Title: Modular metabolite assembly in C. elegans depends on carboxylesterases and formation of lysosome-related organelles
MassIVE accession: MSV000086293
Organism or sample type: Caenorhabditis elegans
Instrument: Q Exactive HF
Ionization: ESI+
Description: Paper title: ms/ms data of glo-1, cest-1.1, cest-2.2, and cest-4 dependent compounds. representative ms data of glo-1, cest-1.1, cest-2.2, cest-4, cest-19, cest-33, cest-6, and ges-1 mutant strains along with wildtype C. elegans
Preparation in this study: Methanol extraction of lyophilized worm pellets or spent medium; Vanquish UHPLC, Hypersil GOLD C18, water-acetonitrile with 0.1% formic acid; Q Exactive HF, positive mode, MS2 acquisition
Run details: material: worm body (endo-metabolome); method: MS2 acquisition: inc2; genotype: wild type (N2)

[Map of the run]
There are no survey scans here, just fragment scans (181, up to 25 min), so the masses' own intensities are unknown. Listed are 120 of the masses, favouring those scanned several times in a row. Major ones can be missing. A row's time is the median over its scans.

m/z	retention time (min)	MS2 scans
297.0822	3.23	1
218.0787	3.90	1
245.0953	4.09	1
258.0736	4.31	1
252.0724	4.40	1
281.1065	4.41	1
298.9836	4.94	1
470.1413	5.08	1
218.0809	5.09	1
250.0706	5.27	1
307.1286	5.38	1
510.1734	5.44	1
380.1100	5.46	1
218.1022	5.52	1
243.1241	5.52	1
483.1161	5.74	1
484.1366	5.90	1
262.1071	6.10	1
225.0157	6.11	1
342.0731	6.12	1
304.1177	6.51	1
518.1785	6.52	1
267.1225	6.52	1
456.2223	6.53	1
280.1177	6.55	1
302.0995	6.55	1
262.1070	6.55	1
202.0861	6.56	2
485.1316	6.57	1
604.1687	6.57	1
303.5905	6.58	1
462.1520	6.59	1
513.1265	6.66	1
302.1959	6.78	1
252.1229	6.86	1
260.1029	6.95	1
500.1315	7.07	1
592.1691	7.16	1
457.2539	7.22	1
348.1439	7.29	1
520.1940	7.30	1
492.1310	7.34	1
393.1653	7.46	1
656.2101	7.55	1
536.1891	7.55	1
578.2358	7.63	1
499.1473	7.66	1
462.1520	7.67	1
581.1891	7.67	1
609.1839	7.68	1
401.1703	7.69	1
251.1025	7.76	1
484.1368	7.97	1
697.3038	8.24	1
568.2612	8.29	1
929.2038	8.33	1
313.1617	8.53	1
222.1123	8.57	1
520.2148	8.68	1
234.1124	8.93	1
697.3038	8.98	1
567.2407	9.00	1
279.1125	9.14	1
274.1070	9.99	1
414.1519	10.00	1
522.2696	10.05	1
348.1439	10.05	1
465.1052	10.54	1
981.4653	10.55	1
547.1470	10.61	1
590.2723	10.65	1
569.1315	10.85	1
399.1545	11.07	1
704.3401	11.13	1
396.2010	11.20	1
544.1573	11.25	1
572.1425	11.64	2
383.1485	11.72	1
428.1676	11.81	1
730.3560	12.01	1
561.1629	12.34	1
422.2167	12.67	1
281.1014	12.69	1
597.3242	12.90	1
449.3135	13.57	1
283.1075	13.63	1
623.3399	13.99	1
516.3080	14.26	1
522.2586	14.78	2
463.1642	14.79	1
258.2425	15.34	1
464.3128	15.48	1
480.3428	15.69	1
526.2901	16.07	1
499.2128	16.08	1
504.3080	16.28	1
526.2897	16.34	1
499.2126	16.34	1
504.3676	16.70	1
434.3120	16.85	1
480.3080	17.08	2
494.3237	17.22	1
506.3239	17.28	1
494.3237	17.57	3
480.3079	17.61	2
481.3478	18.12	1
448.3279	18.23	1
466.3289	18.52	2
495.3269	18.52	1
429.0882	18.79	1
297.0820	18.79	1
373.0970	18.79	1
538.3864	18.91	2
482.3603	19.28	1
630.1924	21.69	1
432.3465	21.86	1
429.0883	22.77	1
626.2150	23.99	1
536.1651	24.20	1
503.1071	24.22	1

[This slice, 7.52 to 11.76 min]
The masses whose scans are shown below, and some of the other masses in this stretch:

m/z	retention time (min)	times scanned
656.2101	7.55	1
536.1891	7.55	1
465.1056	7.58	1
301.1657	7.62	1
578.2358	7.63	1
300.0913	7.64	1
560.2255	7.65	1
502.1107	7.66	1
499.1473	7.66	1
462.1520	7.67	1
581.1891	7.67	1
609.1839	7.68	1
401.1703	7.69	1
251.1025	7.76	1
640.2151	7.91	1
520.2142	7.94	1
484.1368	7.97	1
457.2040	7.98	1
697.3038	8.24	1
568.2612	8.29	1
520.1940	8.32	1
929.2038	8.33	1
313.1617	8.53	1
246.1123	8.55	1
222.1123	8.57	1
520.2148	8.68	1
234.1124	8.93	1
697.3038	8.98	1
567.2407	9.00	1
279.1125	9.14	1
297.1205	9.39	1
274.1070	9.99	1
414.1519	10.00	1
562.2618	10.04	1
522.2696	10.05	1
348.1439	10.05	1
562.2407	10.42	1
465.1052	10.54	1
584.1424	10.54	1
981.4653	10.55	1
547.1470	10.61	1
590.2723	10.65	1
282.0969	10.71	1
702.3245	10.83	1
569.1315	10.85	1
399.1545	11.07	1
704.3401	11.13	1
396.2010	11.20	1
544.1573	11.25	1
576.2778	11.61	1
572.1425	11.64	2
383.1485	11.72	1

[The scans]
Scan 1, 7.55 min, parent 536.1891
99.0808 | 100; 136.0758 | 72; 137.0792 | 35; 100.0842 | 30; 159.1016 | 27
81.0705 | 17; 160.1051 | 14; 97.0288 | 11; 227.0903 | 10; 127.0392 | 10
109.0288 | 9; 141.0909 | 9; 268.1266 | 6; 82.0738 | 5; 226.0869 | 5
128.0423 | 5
Small ions: 159.1016 C8H15O3+, 136.0758 C8H10NO+, 127.0392 C6H7O3+, 109.0288 C6H5O2+, 99.0808 C6H11O+, 97.0288 C5H5O2+, 81.0705 C6H9+. Formula: undetermined. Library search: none.

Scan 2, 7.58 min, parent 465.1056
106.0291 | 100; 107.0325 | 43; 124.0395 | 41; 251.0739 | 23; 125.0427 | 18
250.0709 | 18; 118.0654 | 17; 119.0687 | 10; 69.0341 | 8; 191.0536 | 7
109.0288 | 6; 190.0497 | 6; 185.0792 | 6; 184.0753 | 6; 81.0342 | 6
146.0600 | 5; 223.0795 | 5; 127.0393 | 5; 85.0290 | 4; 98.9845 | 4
Small ions: 124.0395 C6H6NO2+, 118.0654 C8H8N+, 109.0288 C6H5O2+, 81.0342 C5H5O+, 69.0341 C4H5O+. Formula: undetermined. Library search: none.

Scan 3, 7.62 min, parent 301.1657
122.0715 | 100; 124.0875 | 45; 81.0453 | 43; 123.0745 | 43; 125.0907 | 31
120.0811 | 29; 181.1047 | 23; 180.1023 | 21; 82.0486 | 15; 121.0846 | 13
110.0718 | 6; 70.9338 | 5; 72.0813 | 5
C16H21N4O2+; most likely C16H21N4O2 as [M]+. No structure assigned. (p = 0.73).
Annotated peaks: 72.0813 C4H10N+; 81.0453 C4H5N2+; 110.0718 C5H8N3+; 120.0811 C8H10N+; 122.0715 C6H8N3+; 124.0875 C6H10N3+; 180.1023 C10H14NO2+
Chance of each structure for C16H21N4O2 [M]+: CC(=O)OCCc1ccc[n+](Cc2cnc(C)nc2N)c1C (in silico) (16%); none of these (84%)

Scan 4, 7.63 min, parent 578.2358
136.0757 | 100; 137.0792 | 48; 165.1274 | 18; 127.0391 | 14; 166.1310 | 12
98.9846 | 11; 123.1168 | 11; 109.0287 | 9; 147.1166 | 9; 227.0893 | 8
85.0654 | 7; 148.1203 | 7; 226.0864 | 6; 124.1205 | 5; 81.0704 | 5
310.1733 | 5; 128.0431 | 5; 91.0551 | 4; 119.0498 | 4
Small ions: 136.0757 C8H10NO+, 127.0391 C6H7O3+, 123.1168 C9H15+, 109.0287 C6H5O2+, 85.0654 C5H9O+, 81.0704 C6H9+. Formula: undetermined. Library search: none.

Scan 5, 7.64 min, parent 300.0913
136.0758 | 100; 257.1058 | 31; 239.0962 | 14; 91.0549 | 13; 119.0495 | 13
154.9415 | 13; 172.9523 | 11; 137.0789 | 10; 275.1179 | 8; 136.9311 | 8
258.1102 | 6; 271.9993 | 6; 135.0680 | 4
Small ions: 136.0758 C8H10NO+, 91.0549 C7H7+. Formula: undetermined. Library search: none.

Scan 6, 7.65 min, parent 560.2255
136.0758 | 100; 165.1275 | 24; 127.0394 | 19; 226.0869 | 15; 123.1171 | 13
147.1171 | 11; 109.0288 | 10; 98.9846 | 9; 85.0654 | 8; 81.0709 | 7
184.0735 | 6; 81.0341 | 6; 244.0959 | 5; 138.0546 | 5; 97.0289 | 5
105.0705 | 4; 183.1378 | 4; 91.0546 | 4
Small ions: 147.1171 C11H15+, 136.0758 C8H10NO+, 127.0394 C6H7O3+, 123.1171 C9H15+, 109.0288 C6H5O2+, 85.0654 C5H9O+, 81.0341 C5H5O+. Tentative formulas, best first: C25H39NO11P+, score 0.31; C30H35NNaO8+, score 0.09. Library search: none.

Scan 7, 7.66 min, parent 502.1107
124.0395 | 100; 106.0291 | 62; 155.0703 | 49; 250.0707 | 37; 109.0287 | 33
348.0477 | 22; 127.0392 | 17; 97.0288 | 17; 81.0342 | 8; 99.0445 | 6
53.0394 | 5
Small ions: 155.0703 C8H11O3+, 127.0392 C6H7O3+, 124.0395 C6H6NO2+, 109.0287 C6H5O2+, 99.0445 C5H7O2+, 97.0288 C5H5O2+, 81.0342 C5H5O+. Tentative formulas, best first: C20H25NO12P+, score 0.31; C25H21NNaO9+, score 0.09. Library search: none.

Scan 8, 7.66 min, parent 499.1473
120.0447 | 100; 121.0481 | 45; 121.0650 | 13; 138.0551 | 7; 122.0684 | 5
[M+H]+ of C21H27N2O10P; a weak lead is NCCc1ccc(OC2OC(CO)C(O)C(OP(=O)(O)O)C2OC(=O)c2ccccc2N)cc1 or something close to it. (p = 0.52). Class: Benzene and substituted derivatives.
Annotated peaks: 120.0447 C7H6NO+; 121.0650 C8H9O+; 138.0551 C7H8NO2+
Chance of each structure for C21H27N2O10P [M+H]+: NCCc1ccc(OC2OC(CO)C(O)C(OP(=O)(O)O)C2OC(=O)c2ccccc2N)cc1 (41%); NCCc1ccc(OC2OC(COC(=O)c3ccccc3N)C(O)C(OP(=O)(O)O)C2O)cc1 (15%); none of these (44%)

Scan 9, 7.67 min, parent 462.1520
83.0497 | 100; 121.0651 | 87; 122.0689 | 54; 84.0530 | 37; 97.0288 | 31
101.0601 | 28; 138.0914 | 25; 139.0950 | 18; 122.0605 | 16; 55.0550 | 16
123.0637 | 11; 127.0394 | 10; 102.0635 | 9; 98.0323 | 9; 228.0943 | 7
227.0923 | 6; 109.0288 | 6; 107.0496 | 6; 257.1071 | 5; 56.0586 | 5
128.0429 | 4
Small ions: 138.0914 C8H12NO+, 127.0394 C6H7O3+, 122.0605 C7H8NO+, 121.0651 C8H9O+, 109.0288 C6H5O2+, 107.0496 C7H7O+, 101.0601 C5H9O2+, 97.0288 C5H5O2+, 83.0497 C5H7O+. Formula: undetermined. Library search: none.

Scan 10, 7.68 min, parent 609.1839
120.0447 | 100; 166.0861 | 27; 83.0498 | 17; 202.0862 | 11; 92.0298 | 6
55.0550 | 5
Small ions: 83.0498 C5H7O+, 55.0550 C4H7+. Tentative formulas, best first: C38H29N2O4S+, score 0.21. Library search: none.

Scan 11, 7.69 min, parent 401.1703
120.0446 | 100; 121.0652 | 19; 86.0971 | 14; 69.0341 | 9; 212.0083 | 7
Ion formula probably C21H25N2O6+. (p = 0.75).
Annotated peaks: 69.0341 C4H5O+; 86.0971 C5H12N+; 120.0446 C7H6NO+; 121.0652 C8H9O+

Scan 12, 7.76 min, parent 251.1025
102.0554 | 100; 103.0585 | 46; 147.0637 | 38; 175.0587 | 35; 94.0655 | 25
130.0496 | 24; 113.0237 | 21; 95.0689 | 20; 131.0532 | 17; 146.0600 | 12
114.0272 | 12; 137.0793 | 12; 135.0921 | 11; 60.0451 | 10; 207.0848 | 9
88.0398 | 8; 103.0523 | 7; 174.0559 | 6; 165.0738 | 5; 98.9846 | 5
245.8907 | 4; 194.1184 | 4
Ion formula probably C12H15N2O4+. (p = 0.74).
Annotated peaks: 60.0451 C2H6NO+; 88.0398 C3H6NO2+; 94.0655 C6H8N+; 102.0554 C4H8NO2+; 113.0237 C5H5O3+; 130.0496 C5H8NO3+; 135.0921 C8H11N2+; 146.0600 C9H8NO+; 174.0559 C10H8NO2+ loss of C2H7NO2

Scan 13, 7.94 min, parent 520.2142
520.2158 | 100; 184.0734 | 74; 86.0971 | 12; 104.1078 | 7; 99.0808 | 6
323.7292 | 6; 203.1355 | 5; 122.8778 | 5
Small ions: 104.1078 C5H14NO+, 99.0808 C6H11O+, 86.0971 C5H12N+. Formula: undetermined. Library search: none.

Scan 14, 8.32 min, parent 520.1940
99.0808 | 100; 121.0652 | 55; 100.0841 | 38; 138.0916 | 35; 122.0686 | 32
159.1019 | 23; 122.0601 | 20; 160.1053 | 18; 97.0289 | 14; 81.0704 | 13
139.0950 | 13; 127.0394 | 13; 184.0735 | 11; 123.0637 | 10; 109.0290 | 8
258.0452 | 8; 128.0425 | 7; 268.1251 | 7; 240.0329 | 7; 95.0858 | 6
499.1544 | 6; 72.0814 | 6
Small ions: 159.1019 C8H15O3+, 138.0916 C8H12NO+, 127.0394 C6H7O3+, 122.0601 C7H8NO+, 121.0652 C8H9O+, 109.0290 C6H5O2+, 99.0808 C6H11O+, 97.0289 C5H5O2+, 95.0858 C7H11+, 81.0704 C6H9+, 72.0814 C4H10N+. Formula: undetermined. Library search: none.

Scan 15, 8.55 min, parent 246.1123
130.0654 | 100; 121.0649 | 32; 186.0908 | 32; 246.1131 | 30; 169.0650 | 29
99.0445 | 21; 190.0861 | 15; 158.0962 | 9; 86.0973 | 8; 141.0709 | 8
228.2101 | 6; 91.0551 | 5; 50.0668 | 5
Composition C14H16NO3+; not identified further. (p = 1.00).
Annotated peaks: 91.0551 C7H7+; 99.0445 C5H7O2+; 121.0649 C8H9O+; 130.0654 C9H8N+; 141.0709 C11H9+; 158.0962 C11H12N+ loss of C3H4O3; 169.0650 C12H9O+ loss of C2H7NO2; 190.0861 C11H12NO2+ loss of C3H4O; 246.1131 C14H16NO3+ (precursor)

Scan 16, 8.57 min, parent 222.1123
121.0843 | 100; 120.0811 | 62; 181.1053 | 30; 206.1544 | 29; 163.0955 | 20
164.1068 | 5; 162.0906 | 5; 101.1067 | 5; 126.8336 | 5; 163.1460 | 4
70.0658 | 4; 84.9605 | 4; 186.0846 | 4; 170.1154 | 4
Ion formula probably C12H16NO3+. Much of the strong signal is not assigned to this ion.

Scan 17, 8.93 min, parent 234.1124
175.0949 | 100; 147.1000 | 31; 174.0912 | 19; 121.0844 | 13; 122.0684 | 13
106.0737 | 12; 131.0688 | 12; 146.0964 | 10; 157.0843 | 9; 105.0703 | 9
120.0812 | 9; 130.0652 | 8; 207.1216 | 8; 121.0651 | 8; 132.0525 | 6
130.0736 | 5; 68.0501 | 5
C13H16NO3+; most likely C13H15NO3 as [M+H]+. No structure assigned. Much of the strong signal is not assigned to this ion.

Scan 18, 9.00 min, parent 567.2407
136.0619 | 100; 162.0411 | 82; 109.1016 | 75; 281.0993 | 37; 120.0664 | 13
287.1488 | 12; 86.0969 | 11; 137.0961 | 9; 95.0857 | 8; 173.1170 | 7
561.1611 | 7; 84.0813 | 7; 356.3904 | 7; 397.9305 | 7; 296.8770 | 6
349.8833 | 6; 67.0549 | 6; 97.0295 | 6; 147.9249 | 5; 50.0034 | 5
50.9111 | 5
Small ions: 136.0619 C5H6N5+, 120.0664 C4H10NO3+, 109.1016 C8H13+, 95.0857 C7H11+, 86.0969 C5H12N+, 84.0813 C5H10N+, 67.0549 C5H7+. Formula: undetermined. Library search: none.

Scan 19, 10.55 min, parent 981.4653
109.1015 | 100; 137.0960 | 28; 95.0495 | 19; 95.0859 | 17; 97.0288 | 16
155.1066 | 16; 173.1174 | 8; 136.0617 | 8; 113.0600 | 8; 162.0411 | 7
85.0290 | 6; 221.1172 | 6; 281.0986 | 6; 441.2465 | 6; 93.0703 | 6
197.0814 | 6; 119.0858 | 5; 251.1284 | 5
Small ions: 113.0600 C6H9O2+, 109.1015 C8H13+, 97.0288 C5H5O2+, 95.0859 C7H11+, 95.0495 C6H7O+, 93.0703 C7H9+, 85.0290 C4H5O2+. Formula: undetermined. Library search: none.

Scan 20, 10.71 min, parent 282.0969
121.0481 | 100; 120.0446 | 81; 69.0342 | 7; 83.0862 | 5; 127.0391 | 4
Ion formula probably C13H16NO6+.

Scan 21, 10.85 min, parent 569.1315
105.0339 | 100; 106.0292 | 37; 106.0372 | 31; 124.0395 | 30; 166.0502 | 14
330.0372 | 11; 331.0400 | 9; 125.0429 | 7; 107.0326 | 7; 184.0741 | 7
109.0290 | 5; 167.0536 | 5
Small ions: 124.0395 C6H6NO2+, 109.0290 C6H5O2+. Formula: undetermined. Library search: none.

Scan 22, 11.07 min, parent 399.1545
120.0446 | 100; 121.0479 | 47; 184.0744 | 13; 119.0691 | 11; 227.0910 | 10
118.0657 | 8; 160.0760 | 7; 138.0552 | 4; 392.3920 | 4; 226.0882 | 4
[M+H]+ of C21H22N2O6; best candidate, uncertain: Nc1ccccc1C(=O)OCC1OC(n2ccc3ccccc32)C(O)C(O)C1O. (p = 0.61).
Annotated peaks: 118.0657 C8H8N+; 120.0446 C7H6NO+; 138.0552 C7H8NO2+; 160.0760 C10H10NO+
Chance of each structure for C21H22N2O6 [M+H]+: Nc1ccccc1C(=O)OCC1OC(n2ccc3ccccc32)C(O)C(O)C1O (61%); none of these (39%)

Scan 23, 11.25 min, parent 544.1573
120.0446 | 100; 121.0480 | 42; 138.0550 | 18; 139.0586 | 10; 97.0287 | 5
Small ions: 138.0550 C7H8NO2+, 97.0287 C5H5O2+. Formula: undetermined. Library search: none.

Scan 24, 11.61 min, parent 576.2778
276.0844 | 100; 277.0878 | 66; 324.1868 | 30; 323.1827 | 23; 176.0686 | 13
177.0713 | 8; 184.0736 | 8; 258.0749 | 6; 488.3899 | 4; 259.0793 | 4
C28H43NNaO10+; most likely C28H43NO10 as [M+Na]+. No structure assigned. (p = 0.86).
Annotated peaks: 176.0686 C8H11NNaO2+; 177.0713 C14H9+; 258.0749 C12H13NNaO4+; 259.0793 C9H16NaO7+; 276.0844 C12H15NNaO5+; 323.1827 C16H28NaO5+

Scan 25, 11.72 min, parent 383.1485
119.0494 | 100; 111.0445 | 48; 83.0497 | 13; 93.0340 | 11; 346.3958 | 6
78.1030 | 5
C22H23O6+; most likely C22H22O6 as [M+H]+. No structure assigned. (p = 0.87).
Annotated peaks: 83.0497 C5H7O+; 93.0340 C6H5O+; 111.0445 C6H7O2+; 119.0494 C8H7O+
Chance of each structure: Cc1ccc(C(=O)OC2COC3C(OC(=O)c4ccc(C)cc4)COC23)cc1 as [M+H]+ (41%); Cc1ccc(C(=O)OC2OC3COC(c4ccc(C)cc4)OC3C(O)C2O)cc1 as [M+H-H2O]+ (4%); Cc1ccccc1C(=O)OC1COC2C(OC(=O)c3ccccc3C)COC12 as [M+H]+ (4%); Cc1ccc(C(=O)OC2COC3C2OC2OC(c4ccc(C)cc4)OC23)cc1 as [M+H]+ (in silico) (3%); none of these (48%)

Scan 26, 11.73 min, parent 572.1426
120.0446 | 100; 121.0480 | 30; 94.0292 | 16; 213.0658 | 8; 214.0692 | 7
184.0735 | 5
Small ions: 94.0292 C5H4NO+. Tentative formulas, best first: C31H23N3NaO7+, score 0.12. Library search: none.

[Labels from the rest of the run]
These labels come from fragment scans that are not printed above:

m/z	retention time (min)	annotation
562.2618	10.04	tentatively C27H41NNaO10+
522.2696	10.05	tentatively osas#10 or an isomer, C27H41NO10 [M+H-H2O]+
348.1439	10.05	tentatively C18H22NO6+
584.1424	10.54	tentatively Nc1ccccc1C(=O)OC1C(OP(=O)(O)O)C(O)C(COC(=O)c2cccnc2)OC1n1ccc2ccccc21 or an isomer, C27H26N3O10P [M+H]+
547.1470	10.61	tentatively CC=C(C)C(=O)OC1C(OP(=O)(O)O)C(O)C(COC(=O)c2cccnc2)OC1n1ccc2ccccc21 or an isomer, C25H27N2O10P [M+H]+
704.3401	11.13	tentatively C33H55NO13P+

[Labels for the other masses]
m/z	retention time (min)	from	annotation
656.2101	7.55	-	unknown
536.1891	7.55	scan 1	unknown
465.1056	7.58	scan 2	unknown
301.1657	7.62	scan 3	probably C16H21N4O2 [M]+
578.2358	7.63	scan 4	unknown
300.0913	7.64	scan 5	unknown
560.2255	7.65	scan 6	unknown
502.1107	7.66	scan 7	unknown
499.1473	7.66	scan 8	tentatively NCCc1ccc(OC2OC(CO)C(O)C(OP(=O)(O)O)C2OC(=O)c2ccccc2N)cc1 or an isomer, C21H27N2O10P [M+H]+
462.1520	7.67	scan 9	unknown
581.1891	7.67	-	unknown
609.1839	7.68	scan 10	unknown
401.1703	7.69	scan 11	tentatively C21H25N2O6+
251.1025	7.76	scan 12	tentatively C12H15N2O4+
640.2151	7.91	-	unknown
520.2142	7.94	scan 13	unknown
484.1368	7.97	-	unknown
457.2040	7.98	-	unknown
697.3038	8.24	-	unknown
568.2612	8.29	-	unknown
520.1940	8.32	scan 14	unknown
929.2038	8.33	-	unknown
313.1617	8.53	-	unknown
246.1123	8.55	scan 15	C14H16NO3+
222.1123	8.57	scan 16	tentatively C12H16NO3+ (the spectrum may be mixed)
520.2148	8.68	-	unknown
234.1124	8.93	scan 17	probably C13H15NO3 [M+H]+ (the spectrum may be mixed)
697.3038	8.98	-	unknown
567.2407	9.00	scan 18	unknown
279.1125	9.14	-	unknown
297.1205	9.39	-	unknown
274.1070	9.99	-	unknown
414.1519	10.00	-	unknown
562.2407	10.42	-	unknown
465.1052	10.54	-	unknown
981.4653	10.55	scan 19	unknown
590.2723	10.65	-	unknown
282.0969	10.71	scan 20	tentatively C13H16NO6+
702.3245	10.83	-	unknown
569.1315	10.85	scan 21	unknown
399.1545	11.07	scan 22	tentatively Nc1ccccc1C(=O)OCC1OC(n2ccc3ccccc32)C(O)C(O)C1O, C21H22N2O6 [M+H]+
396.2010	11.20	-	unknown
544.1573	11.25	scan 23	unknown
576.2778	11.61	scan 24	probably C28H43NO10 [M+Na]+
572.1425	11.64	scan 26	unknown
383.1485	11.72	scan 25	probably C22H22O6 [M+H]+